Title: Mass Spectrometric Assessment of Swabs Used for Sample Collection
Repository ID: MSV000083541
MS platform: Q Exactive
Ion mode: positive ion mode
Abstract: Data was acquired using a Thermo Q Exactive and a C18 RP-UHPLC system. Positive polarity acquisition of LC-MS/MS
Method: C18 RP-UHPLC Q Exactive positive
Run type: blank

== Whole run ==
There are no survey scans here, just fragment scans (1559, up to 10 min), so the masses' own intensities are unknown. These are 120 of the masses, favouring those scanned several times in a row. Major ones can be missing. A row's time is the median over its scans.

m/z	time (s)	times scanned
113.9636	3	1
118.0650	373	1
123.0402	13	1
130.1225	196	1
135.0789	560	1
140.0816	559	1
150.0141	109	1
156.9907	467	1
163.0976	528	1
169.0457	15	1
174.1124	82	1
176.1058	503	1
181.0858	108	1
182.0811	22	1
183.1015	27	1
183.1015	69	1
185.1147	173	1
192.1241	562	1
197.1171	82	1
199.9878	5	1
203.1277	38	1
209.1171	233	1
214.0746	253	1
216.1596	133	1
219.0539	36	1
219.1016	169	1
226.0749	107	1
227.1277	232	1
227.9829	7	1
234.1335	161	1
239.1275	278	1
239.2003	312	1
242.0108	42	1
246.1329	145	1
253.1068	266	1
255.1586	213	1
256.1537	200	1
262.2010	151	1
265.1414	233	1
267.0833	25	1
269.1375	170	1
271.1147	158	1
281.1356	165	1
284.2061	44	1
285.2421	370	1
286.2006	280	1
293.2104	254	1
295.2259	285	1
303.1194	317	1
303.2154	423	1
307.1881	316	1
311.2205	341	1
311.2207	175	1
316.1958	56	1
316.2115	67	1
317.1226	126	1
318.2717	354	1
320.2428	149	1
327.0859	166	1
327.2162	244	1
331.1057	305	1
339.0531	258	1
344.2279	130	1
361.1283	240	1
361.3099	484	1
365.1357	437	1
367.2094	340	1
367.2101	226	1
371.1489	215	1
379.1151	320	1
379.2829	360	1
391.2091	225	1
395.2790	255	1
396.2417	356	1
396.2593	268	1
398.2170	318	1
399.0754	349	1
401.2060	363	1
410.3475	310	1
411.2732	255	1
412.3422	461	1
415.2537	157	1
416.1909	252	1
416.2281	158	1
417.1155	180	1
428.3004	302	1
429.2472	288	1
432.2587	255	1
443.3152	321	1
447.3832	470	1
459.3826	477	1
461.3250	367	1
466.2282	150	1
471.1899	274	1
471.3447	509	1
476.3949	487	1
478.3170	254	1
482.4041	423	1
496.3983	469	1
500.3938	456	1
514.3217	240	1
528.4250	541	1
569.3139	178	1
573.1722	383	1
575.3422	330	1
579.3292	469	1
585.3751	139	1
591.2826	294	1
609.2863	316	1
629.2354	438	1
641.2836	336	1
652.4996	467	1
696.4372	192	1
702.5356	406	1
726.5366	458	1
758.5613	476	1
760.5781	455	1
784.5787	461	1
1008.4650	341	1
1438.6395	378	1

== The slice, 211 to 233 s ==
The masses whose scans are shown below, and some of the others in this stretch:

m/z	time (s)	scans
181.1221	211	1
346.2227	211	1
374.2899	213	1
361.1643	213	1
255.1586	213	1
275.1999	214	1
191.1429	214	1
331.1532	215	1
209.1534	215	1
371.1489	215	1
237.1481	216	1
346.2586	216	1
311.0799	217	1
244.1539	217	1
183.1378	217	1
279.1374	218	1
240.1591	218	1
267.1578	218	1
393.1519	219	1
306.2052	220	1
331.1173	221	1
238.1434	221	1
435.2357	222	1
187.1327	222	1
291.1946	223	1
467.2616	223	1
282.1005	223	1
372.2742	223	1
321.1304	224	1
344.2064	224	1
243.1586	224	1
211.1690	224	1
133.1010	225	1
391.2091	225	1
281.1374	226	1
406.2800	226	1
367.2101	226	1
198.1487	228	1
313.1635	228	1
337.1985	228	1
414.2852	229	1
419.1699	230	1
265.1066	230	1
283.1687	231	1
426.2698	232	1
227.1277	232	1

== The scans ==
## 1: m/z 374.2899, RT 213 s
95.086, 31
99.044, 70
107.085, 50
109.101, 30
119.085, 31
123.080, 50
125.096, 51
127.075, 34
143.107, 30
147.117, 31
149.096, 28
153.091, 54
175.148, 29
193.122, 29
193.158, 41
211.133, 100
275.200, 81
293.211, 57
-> Ion formula probably C20H40NO5+. The call may need more than this one scan. (p = 0.53).
Annotated peaks:
  m/z 293.211 C18H29O3+
  m/z 275.200 C18H27O2+
  m/z 193.158 C13H21O+
  m/z 193.122 C12H17O2+
  m/z 175.148 C13H19+
  m/z 153.091 C9H13O2+
  m/z 149.096 C10H13O+
  m/z 147.117 C11H15+
  m/z 143.107 C8H15O2+
  m/z 127.075 C7H11O2+
  m/z 125.096 C8H13O+
  m/z 123.080 C8H11O+
  m/z 119.085 C9H11+
  m/z 109.101 C8H13+
  m/z 107.085 C8H11+
  m/z 99.044 C5H7O2+
  m/z 95.086 C7H11+

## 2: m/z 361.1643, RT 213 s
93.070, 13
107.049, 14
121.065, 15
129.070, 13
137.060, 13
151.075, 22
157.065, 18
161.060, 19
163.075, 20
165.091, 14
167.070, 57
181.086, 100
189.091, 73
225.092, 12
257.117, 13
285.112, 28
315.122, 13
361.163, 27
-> Composition C20H25O6+; not identified further. (p = 1.00).
Annotated peaks:
  m/z 361.163 precursor
  m/z 315.122 C18H19O5+ loss of C2H6O
  m/z 285.112 C17H17O4+ loss of C3H8O2
  m/z 257.117 C16H17O3+
  m/z 225.092 C15H13O2+
  m/z 189.091 C12H13O2+
  m/z 181.086 C10H13O3+
  m/z 167.070 C9H11O3+
  m/z 165.091 C10H13O2+
  m/z 163.075 C10H11O2+
  m/z 161.060 C10H9O2+
  m/z 157.065 C11H9O+
  m/z 151.075 C9H11O2+
  m/z 137.060 C8H9O2+
  m/z 129.070 C10H9+
  m/z 121.065 C8H9O+
  m/z 107.049 C7H7O+
  m/z 93.070 C7H9+

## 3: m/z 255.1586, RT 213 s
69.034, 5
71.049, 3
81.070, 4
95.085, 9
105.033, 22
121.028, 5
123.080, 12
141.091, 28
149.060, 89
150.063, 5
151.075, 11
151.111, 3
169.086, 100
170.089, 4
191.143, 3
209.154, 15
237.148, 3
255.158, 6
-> Ion C14H23O4+, likely [M+H]+ of C14H22O4; structure open. (p = 0.96).
Annotated peaks:
  m/z 255.158 precursor
  m/z 209.154 C13H21O2+ loss of CH2O2
  m/z 169.086 C9H13O3+ loss of C5H10O
  m/z 151.075 C9H11O2+
  m/z 141.091 C8H13O2+
  m/z 123.080 C8H11O+
  m/z 121.028 C7H5O2+
  m/z 105.033 C7H5O+
  m/z 95.085 C7H11+
  m/z 69.034 C4H5O+

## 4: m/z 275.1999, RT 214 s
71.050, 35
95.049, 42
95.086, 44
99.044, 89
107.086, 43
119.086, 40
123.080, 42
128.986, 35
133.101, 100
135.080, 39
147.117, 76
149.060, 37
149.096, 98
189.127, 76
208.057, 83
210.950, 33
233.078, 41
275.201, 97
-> Composition C18H27O2+; not identified further. (p = 0.99).
Annotated peaks:
  m/z 275.201 precursor
  m/z 189.127 C13H17O+ loss of C5H10O
  m/z 149.096 C10H13O+
  m/z 149.060 C9H9O2+
  m/z 147.117 C11H15+
  m/z 135.080 C9H11O+
  m/z 133.101 C10H13+
  m/z 123.080 C8H11O+
  m/z 119.086 C9H11+
  m/z 107.086 C8H11+
  m/z 99.044 C5H7O2+
  m/z 95.086 C7H11+
  m/z 95.049 C6H7O+
  m/z 71.050 C4H7O+

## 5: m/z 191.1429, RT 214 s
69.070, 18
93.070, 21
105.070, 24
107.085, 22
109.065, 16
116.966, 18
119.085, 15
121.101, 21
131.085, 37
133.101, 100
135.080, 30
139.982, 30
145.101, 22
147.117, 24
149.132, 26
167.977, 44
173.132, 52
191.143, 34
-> Composition C13H19O+; not identified further. (p = 1.00).
Annotated peaks:
  m/z 191.143 precursor
  m/z 173.132 C13H17+ loss of H2O
  m/z 149.132 C11H17+ loss of C2H2O
  m/z 147.117 C11H15+ loss of C2H4O
  m/z 145.101 C11H13+ loss of C2H6O
  m/z 135.080 C9H11O+ loss of C4H8
  m/z 133.101 C10H13+ loss of C3H6O
  m/z 131.085 C10H11+ loss of C3H8O
  m/z 121.101 C9H13+ loss of C4H6O
  m/z 119.085 C9H11+ loss of C4H8O
  m/z 109.065 C7H9O+ loss of C6H10
  m/z 107.085 C8H11+ loss of C5H8O
  m/z 105.070 C8H9+ loss of C5H10O
  m/z 93.070 C7H9+ loss of C6H10O
  m/z 69.070 C5H9+

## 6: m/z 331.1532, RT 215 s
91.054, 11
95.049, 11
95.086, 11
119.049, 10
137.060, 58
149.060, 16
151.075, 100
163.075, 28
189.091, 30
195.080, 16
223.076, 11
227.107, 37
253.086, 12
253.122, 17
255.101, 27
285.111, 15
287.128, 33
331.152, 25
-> Ion C19H23O5+, likely [M+H]+ of C19H22O5; structure open. (p = 0.93).
Annotated peaks:
  m/z 331.152 precursor
  m/z 287.128 C17H19O4+ loss of C2H4O
  m/z 285.111 C17H17O4+ loss of C2H6O
  m/z 255.101 C16H15O3+ loss of C3H8O2
  m/z 253.122 C17H17O2+ loss of C2H6O3
  m/z 253.086 C16H13O3+
  m/z 227.107 C15H15O2+
  m/z 195.080 C14H11O+
  m/z 189.091 C12H13O2+
  m/z 163.075 C10H11O2+
  m/z 151.075 C9H11O2+
  m/z 149.060 C9H9O2+
  m/z 137.060 C8H9O2+
  m/z 119.049 C8H7O+
  m/z 95.086 C7H11+
  m/z 95.049 C6H7O+
  m/z 91.054 C7H7+

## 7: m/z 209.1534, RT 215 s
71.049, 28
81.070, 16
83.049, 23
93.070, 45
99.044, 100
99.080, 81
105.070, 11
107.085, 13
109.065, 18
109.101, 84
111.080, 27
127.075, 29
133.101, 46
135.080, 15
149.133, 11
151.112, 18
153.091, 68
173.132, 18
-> Composition C13H21O2+; not identified further. (p = 1.00).
Annotated peaks:
  m/z 173.132 C13H17+ loss of 2 H2O
  m/z 153.091 C9H13O2+ loss of C4H8
  m/z 151.112 C10H15O+ loss of C3H6O
  m/z 149.133 C11H17+ loss of C2H4O2
  m/z 135.080 C9H11O+ loss of C4H10O
  m/z 133.101 C10H13+ loss of C3H8O2
  m/z 127.075 C7H11O2+ loss of C6H10
  m/z 111.080 C7H11O+ loss of C6H10O
  m/z 109.101 C8H13+
  m/z 109.065 C7H9O+
  m/z 107.085 C8H11+
  m/z 105.070 C8H9+
  m/z 99.080 C6H11O+
  m/z 99.044 C5H7O2+
  m/z 93.070 C7H9+
  m/z 83.049 C5H7O+
  m/z 81.070 C6H9+
  m/z 71.049 C4H7O+

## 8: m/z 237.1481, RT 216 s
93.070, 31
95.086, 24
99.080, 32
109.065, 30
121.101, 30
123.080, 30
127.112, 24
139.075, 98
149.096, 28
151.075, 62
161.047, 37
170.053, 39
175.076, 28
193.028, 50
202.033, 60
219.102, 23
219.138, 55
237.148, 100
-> Composition C14H21O3+; not identified further. (p = 1.00).
Annotated peaks:
  m/z 237.148 precursor
  m/z 219.138 C14H19O2+ loss of H2O
  m/z 175.076 C11H11O2+
  m/z 151.075 C9H11O2+ loss of C5H10O
  m/z 149.096 C10H13O+ loss of C4H8O2
  m/z 139.075 C8H11O2+ loss of C6H10O
  m/z 127.112 C8H15O+
  m/z 123.080 C8H11O+
  m/z 121.101 C9H13+
  m/z 109.065 C7H9O+
  m/z 99.080 C6H11O+
  m/z 95.086 C7H11+
  m/z 93.070 C7H9+

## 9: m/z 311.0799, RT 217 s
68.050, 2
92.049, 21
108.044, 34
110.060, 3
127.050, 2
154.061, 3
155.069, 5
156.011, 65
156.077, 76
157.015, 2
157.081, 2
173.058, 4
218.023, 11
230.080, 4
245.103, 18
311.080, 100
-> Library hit: Sulfadimethoxine; C12H14N4O4S; [M+H]+; O(C)c1nc(NS(=O)(=O)c2ccc(N)cc2)cc(OC)n1. Could also be Sulfadoxine (COc1ncnc(NS(=O)(=O)c2ccc(N)cc2)c1OC).
Annotated peaks:
  m/z 311.080 precursor
  m/z 245.103 C12H13N4O2+ loss of H2O2S
  m/z 218.023 C6H8N3O4S+ loss of C6H7N
  m/z 156.077 C6H10N3O2+
  m/z 156.011 C6H6NO2S+
  m/z 154.061 C6H8N3O2+
  m/z 127.050 C5H7N2O2+
  m/z 110.060 C6H8NO+
  m/z 108.044 C6H6NO+
  m/z 92.049 C6H6N+

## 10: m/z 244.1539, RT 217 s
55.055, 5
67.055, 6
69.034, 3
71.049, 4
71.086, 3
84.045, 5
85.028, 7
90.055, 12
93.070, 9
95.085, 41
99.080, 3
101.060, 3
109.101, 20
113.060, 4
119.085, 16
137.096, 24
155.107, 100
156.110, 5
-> Composition C12H22NO4+; not identified further. (p = 1.00).
Annotated peaks:
  m/z 155.107 C9H15O2+ loss of C3H7NO2
  m/z 137.096 C9H13O+
  m/z 119.085 C9H11+
  m/z 113.060 C6H9O2+
  m/z 109.101 C8H13+
  m/z 95.085 C7H11+
  m/z 93.070 C7H9+
  m/z 90.055 C3H8NO2+
  m/z 85.028 C4H5O2+
  m/z 84.045 C4H6NO+
  m/z 67.055 C5H7+
  m/z 55.055 C4H7+

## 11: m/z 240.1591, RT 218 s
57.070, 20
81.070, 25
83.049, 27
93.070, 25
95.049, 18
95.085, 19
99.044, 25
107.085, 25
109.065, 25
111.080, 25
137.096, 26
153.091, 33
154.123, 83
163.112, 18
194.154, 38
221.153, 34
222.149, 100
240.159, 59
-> Ion C13H22NO3+, likely [M+H]+ of C13H21NO3; structure open. (p = 0.77).
Annotated peaks:
  m/z 240.159 precursor
  m/z 222.149 C13H20NO2+ loss of H2O
  m/z 194.154 C12H20NO+ loss of CH2O2
  m/z 163.112 C11H15O+ loss of C2H7NO2
  m/z 154.123 C9H16NO+ loss of C4H6O2
  m/z 153.091 C9H13O2+ loss of C4H9NO
  m/z 137.096 C9H13O+
  m/z 111.080 C7H11O+
  m/z 109.065 C7H9O+
  m/z 107.085 C8H11+
  m/z 99.044 C5H7O2+
  m/z 95.085 C7H11+
  m/z 95.049 C6H7O+
  m/z 93.070 C7H9+
  m/z 83.049 C5H7O+
  m/z 81.070 C6H9+
  m/z 57.070 C4H9+

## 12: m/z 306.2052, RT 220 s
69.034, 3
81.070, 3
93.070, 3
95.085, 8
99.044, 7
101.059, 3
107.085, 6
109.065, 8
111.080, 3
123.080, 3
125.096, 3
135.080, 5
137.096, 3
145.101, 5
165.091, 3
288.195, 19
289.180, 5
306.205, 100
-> Composition C18H28NO3+; not identified further. (p = 0.99).
Annotated peaks:
  m/z 306.205 precursor
  m/z 289.180 C18H25O3+ loss of NH3
  m/z 288.195 C18H26NO2+ loss of H2O
  m/z 165.091 C10H13O2+
  m/z 145.101 C11H13+
  m/z 137.096 C9H13O+
  m/z 135.080 C9H11O+
  m/z 125.096 C8H13O+
  m/z 123.080 C8H11O+
  m/z 111.080 C7H11O+
  m/z 109.065 C7H9O+
  m/z 107.085 C8H11+
  m/z 101.059 C5H9O2+
  m/z 99.044 C5H7O2+
  m/z 95.085 C7H11+
  m/z 93.070 C7H9+
  m/z 81.070 C6H9+
  m/z 69.034 C4H5O+

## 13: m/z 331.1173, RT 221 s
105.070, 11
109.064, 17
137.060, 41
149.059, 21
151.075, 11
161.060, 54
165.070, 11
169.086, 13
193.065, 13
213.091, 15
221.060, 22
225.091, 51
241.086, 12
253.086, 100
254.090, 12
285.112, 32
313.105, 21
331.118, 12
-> Ion C18H19O6+, likely [M+H]+ of C18H18O6; structure open. (p = 0.94).
Structure candidates for C18H18O6 [M+H]+, most likely first:
  Ficusal, COc1cc(C2Oc3c(OC)cc(C=O)cc3C2CO)ccc1O (0.37)
  COc1cc(O)cc(C2Oc3c(OC)cc(C=O)cc3C2CO)c1 (0.04)
  3,4-bis(4-hydroxy-3-methoxyphenyl)oxolan-2-one, COc1cc(C2COC(=O)C2c2ccc(O)c(OC)c2)ccc1O (0.03)
  none of these (0.56)
Annotated peaks:
  m/z 331.118 precursor
  m/z 285.112 C17H17O4+ loss of CH2O2
  m/z 253.086 C16H13O3+ loss of C2H6O3
  m/z 241.086 C15H13O3+ loss of C3H6O3
  m/z 225.091 C15H13O2+
  m/z 221.060 C15H9O2+
  m/z 213.091 C14H13O2+
  m/z 193.065 C14H9O+
  m/z 169.086 C9H13O3+
  m/z 165.070 C13H9+
  m/z 161.060 C10H9O2+
  m/z 151.075 C9H11O2+
  m/z 149.059 C9H9O2+
  m/z 137.060 C8H9O2+
  m/z 109.064 C7H9O+
  m/z 105.070 C8H9+

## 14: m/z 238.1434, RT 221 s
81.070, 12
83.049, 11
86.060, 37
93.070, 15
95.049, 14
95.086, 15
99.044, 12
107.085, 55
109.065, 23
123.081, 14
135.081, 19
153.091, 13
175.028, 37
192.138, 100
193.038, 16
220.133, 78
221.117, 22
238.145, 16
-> Ion C13H20NO3+, likely [M+H]+ of C13H19NO3; structure open. (p = 0.94).
Annotated peaks:
  m/z 238.145 precursor
  m/z 221.117 C13H17O3+ loss of NH3
  m/z 220.133 C13H18NO2+ loss of H2O
  m/z 192.138 C12H18NO+ loss of CH2O2
  m/z 153.091 C9H13O2+ loss of C4H7NO
  m/z 135.081 C9H11O+
  m/z 123.081 C8H11O+
  m/z 109.065 C7H9O+
  m/z 107.085 C8H11+
  m/z 99.044 C5H7O2+
  m/z 95.086 C7H11+
  m/z 95.049 C6H7O+
  m/z 93.070 C7H9+
  m/z 86.060 C4H8NO+
  m/z 83.049 C5H7O+
  m/z 81.070 C6H9+

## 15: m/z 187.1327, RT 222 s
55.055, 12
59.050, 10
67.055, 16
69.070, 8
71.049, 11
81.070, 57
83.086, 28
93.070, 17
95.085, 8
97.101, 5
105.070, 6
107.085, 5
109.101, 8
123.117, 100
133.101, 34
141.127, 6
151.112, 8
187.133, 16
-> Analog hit: 3-hydroxy-8-undecenoic acid | CCC=CCCCCC(O)CC(=O)O | [M+H]+ | delta -14.0157 | -CH2. Ion C10H19O3+, neutral C10H18O3. Treat the relationship as a lead only.
Annotated peaks:
  m/z 187.133 precursor
  m/z 151.112 C10H15O+ loss of 2 H2O
  m/z 141.127 C9H17O+ loss of CH2O2
  m/z 133.101 C10H13+ loss of 3 H2O
  m/z 123.117 C9H15+ loss of CH2O2 + H2O
  m/z 109.101 C8H13+ loss of C2H6O3
  m/z 107.085 C8H11+
  m/z 105.070 C8H9+
  m/z 97.101 C7H13+ loss of C3H6O3
  m/z 95.085 C7H11+ loss of C3H8O3
  m/z 93.070 C7H9+
  m/z 83.086 C6H11+
  m/z 81.070 C6H9+
  m/z 71.049 C4H7O+
  m/z 69.070 C5H9+
  m/z 67.055 C5H7+
  m/z 59.050 C3H7O+
  m/z 55.055 C4H7+

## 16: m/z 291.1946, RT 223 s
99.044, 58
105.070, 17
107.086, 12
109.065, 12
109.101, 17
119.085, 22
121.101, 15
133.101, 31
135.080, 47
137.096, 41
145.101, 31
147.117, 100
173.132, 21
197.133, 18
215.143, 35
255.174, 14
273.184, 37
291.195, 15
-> Composition C18H27O3+; not identified further. (p = 1.00).
Annotated peaks:
  m/z 291.195 precursor
  m/z 273.184 C18H25O2+ loss of H2O
  m/z 255.174 C18H23O+ loss of 2 H2O
  m/z 215.143 C15H19O+ loss of C3H8O2
  m/z 197.133 C15H17+
  m/z 173.132 C13H17+
  m/z 147.117 C11H15+
  m/z 145.101 C11H13+
  m/z 137.096 C9H13O+
  m/z 135.080 C9H11O+
  m/z 133.101 C10H13+
  m/z 121.101 C9H13+
  m/z 119.085 C9H11+
  m/z 109.101 C8H13+
  m/z 109.065 C7H9O+
  m/z 107.086 C8H11+
  m/z 105.070 C8H9+
  m/z 99.044 C5H7O2+

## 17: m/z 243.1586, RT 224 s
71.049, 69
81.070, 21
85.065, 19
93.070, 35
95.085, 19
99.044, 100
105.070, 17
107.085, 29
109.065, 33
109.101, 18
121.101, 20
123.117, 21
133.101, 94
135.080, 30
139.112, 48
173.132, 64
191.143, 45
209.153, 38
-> Ion C13H23O4+, likely [M+H]+ of C13H22O4; structure open. (p = 0.79).
Annotated peaks:
  m/z 139.112 C9H15O+
  m/z 133.101 C10H13+
  m/z 123.117 C9H15+
  m/z 121.101 C9H13+
  m/z 109.101 C8H13+
  m/z 109.065 C7H9O+
  m/z 107.085 C8H11+
  m/z 105.070 C8H9+
  m/z 99.044 C5H7O2+
  m/z 95.085 C7H11+
  m/z 93.070 C7H9+
  m/z 85.065 C5H9O+
  m/z 81.070 C6H9+
  m/z 71.049 C4H7O+

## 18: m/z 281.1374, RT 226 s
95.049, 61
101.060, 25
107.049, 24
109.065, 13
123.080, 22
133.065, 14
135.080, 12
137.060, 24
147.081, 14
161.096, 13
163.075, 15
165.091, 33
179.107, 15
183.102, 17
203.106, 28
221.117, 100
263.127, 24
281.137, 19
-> Ion C15H21O5+, likely [M+H]+ of C15H20O5; structure open. (p = 0.76).
Annotated peaks:
  m/z 281.137 precursor
  m/z 263.127 C15H19O4+ loss of H2O
  m/z 221.117 C13H17O3+ loss of C2H4O2
  m/z 203.106 C13H15O2+ loss of C2H6O3
  m/z 183.102 C10H15O3+ loss of C5H6O2
  m/z 179.107 C11H15O2+
  m/z 165.091 C10H13O2+
  m/z 163.075 C10H11O2+
  m/z 161.096 C11H13O+
  m/z 147.081 C10H11O+
  m/z 137.060 C8H9O2+
  m/z 135.080 C9H11O+
  m/z 133.065 C9H9O+
  m/z 123.080 C8H11O+
  m/z 109.065 C7H9O+
  m/z 107.049 C7H7O+
  m/z 101.060 C5H9O2+
  m/z 95.049 C6H7O+

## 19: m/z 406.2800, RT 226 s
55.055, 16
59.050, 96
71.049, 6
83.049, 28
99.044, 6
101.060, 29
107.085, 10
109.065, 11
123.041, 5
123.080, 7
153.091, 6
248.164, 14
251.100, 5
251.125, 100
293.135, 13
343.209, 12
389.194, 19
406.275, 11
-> Low-mass fragments fit 107.085 C8H11+, 101.060 C5H9O2+, 83.049 C5H7O+, 71.049 C4H7O+, 59.050 C3H7O+, 55.055 C4H7+. No formula scored well. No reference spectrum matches.

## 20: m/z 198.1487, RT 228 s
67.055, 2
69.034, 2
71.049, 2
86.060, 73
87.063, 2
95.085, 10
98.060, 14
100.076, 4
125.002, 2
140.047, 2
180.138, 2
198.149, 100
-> Composition C11H20NO2+; not identified further. (p = 0.99).
Annotated peaks:
  m/z 198.149 precursor
  m/z 100.076 C5H10NO+ loss of C6H10O
  m/z 98.060 C5H8NO+
  m/z 95.085 C7H11+
  m/z 86.060 C4H8NO+

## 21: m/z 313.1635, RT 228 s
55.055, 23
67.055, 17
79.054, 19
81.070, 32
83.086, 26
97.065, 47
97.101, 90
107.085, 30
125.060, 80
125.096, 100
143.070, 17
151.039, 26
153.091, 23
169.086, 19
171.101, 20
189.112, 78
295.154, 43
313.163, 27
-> Composition C16H25O6+; not identified further. (p = 0.98).
Annotated peaks:
  m/z 313.163 precursor
  m/z 295.154 C16H23O5+ loss of H2O
  m/z 189.112 C9H17O4+
  m/z 171.101 C9H15O3+
  m/z 169.086 C9H13O3+
  m/z 153.091 C9H13O2+
  m/z 151.039 C8H7O3+
  m/z 143.070 C7H11O3+
  m/z 125.096 C8H13O+
  m/z 125.060 C7H9O2+
  m/z 107.085 C8H11+
  m/z 97.101 C7H13+
  m/z 97.065 C6H9O+
  m/z 83.086 C6H11+
  m/z 81.070 C6H9+
  m/z 79.054 C6H7+
  m/z 67.055 C5H7+
  m/z 55.055 C4H7+

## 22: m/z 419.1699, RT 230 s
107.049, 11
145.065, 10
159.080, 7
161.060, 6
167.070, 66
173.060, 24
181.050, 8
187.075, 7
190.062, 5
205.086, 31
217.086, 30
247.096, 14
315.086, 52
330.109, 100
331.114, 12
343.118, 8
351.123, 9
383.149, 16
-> [M+H]+ of C22H26O8. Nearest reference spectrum syringaresinol, COc1cc(C2OCC3C(c4cc(OC)c(O)c(OC)c4)OCC23)cc(OC)c1O; the fit is partial, so an isomer is as likely.
Annotated peaks:
  m/z 351.123 C21H19O5+
  m/z 343.118 C19H19O6+ loss of C3H8O2
  m/z 330.109 C18H18O6+•
  m/z 315.086 C17H15O6+
  m/z 247.096 C14H15O4+
  m/z 217.086 C13H13O3+
  m/z 205.086 C12H13O3+
  m/z 187.075 C12H11O2+
  m/z 181.050 C9H9O4+
  m/z 173.060 C11H9O2+
  m/z 167.070 C9H11O3+
  m/z 145.065 C10H9O+
  m/z 107.049 C7H7O+

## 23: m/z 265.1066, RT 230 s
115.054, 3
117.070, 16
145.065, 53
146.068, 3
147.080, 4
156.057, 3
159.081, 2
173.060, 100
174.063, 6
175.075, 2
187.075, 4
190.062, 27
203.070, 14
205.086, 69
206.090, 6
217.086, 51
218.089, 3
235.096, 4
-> Composition C14H17O5+; not identified further. (p = 1.00).
Annotated peaks:
  m/z 235.096 C13H15O4+ loss of CH2O
  m/z 217.086 C13H13O3+ loss of CH4O2
  m/z 205.086 C12H13O3+ loss of C2H4O2
  m/z 203.070 C12H11O3+ loss of C2H6O2
  m/z 190.062 C11H10O3+•
  m/z 173.060 C11H9O2+ loss of C3H8O3
  m/z 145.065 C10H9O+
  m/z 117.070 C9H9+

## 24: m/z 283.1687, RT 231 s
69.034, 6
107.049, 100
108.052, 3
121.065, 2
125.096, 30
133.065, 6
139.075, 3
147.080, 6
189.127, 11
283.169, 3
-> Composition C19H23O2+; not identified further. (p = 1.00).
Annotated peaks:
  m/z 283.169 precursor
  m/z 189.127 C13H17O+ loss of C6H6O
  m/z 147.080 C10H11O+
  m/z 133.065 C9H9O+
  m/z 125.096 C8H13O+
  m/z 107.049 C7H7O+
  m/z 69.034 C4H5O+

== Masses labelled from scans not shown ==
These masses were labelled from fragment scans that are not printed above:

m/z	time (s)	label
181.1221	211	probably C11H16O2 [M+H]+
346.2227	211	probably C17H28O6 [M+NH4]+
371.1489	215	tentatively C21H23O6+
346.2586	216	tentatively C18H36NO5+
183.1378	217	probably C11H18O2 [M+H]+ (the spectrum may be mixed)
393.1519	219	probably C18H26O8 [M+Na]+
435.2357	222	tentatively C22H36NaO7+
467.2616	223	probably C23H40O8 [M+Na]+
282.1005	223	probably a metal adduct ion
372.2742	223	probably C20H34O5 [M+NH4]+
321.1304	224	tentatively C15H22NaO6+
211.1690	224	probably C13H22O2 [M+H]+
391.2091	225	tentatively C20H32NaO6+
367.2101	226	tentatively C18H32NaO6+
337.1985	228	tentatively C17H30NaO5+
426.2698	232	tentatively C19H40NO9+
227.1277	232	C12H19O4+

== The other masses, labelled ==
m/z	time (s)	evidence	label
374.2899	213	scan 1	tentatively C20H40NO5+
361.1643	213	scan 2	C20H25O6+
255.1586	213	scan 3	probably C14H22O4 [M+H]+
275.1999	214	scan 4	C18H27O2+
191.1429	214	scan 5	C13H19O+
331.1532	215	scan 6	probably C19H22O5 [M+H]+
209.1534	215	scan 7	C13H21O2+
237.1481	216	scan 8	C14H21O3+
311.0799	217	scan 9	putatively Sulfadimethoxine or an isomer, C12H14N4O4S [M+H]+, often an added standard
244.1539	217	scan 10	C12H22NO4+
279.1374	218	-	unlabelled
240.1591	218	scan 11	probably C13H21NO3 [M+H]+
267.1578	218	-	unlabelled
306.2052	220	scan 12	C18H28NO3+
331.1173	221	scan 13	probably C18H18O6 [M+H]+
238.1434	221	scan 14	probably C13H19NO3 [M+H]+
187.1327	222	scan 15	probably C10H18O3 [M+H]+
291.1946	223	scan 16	C18H27O3+
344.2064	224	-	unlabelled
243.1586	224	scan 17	probably C13H22O4 [M+H]+
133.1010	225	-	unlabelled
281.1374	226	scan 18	probably C15H20O5 [M+H]+
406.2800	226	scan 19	unlabelled
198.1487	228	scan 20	C11H20NO2+
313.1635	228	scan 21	C16H25O6+
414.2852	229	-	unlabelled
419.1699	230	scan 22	tentatively syringaresinol or an isomer, C22H26O8 [M+H]+
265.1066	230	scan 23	C14H17O5+
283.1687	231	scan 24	C19H23O2+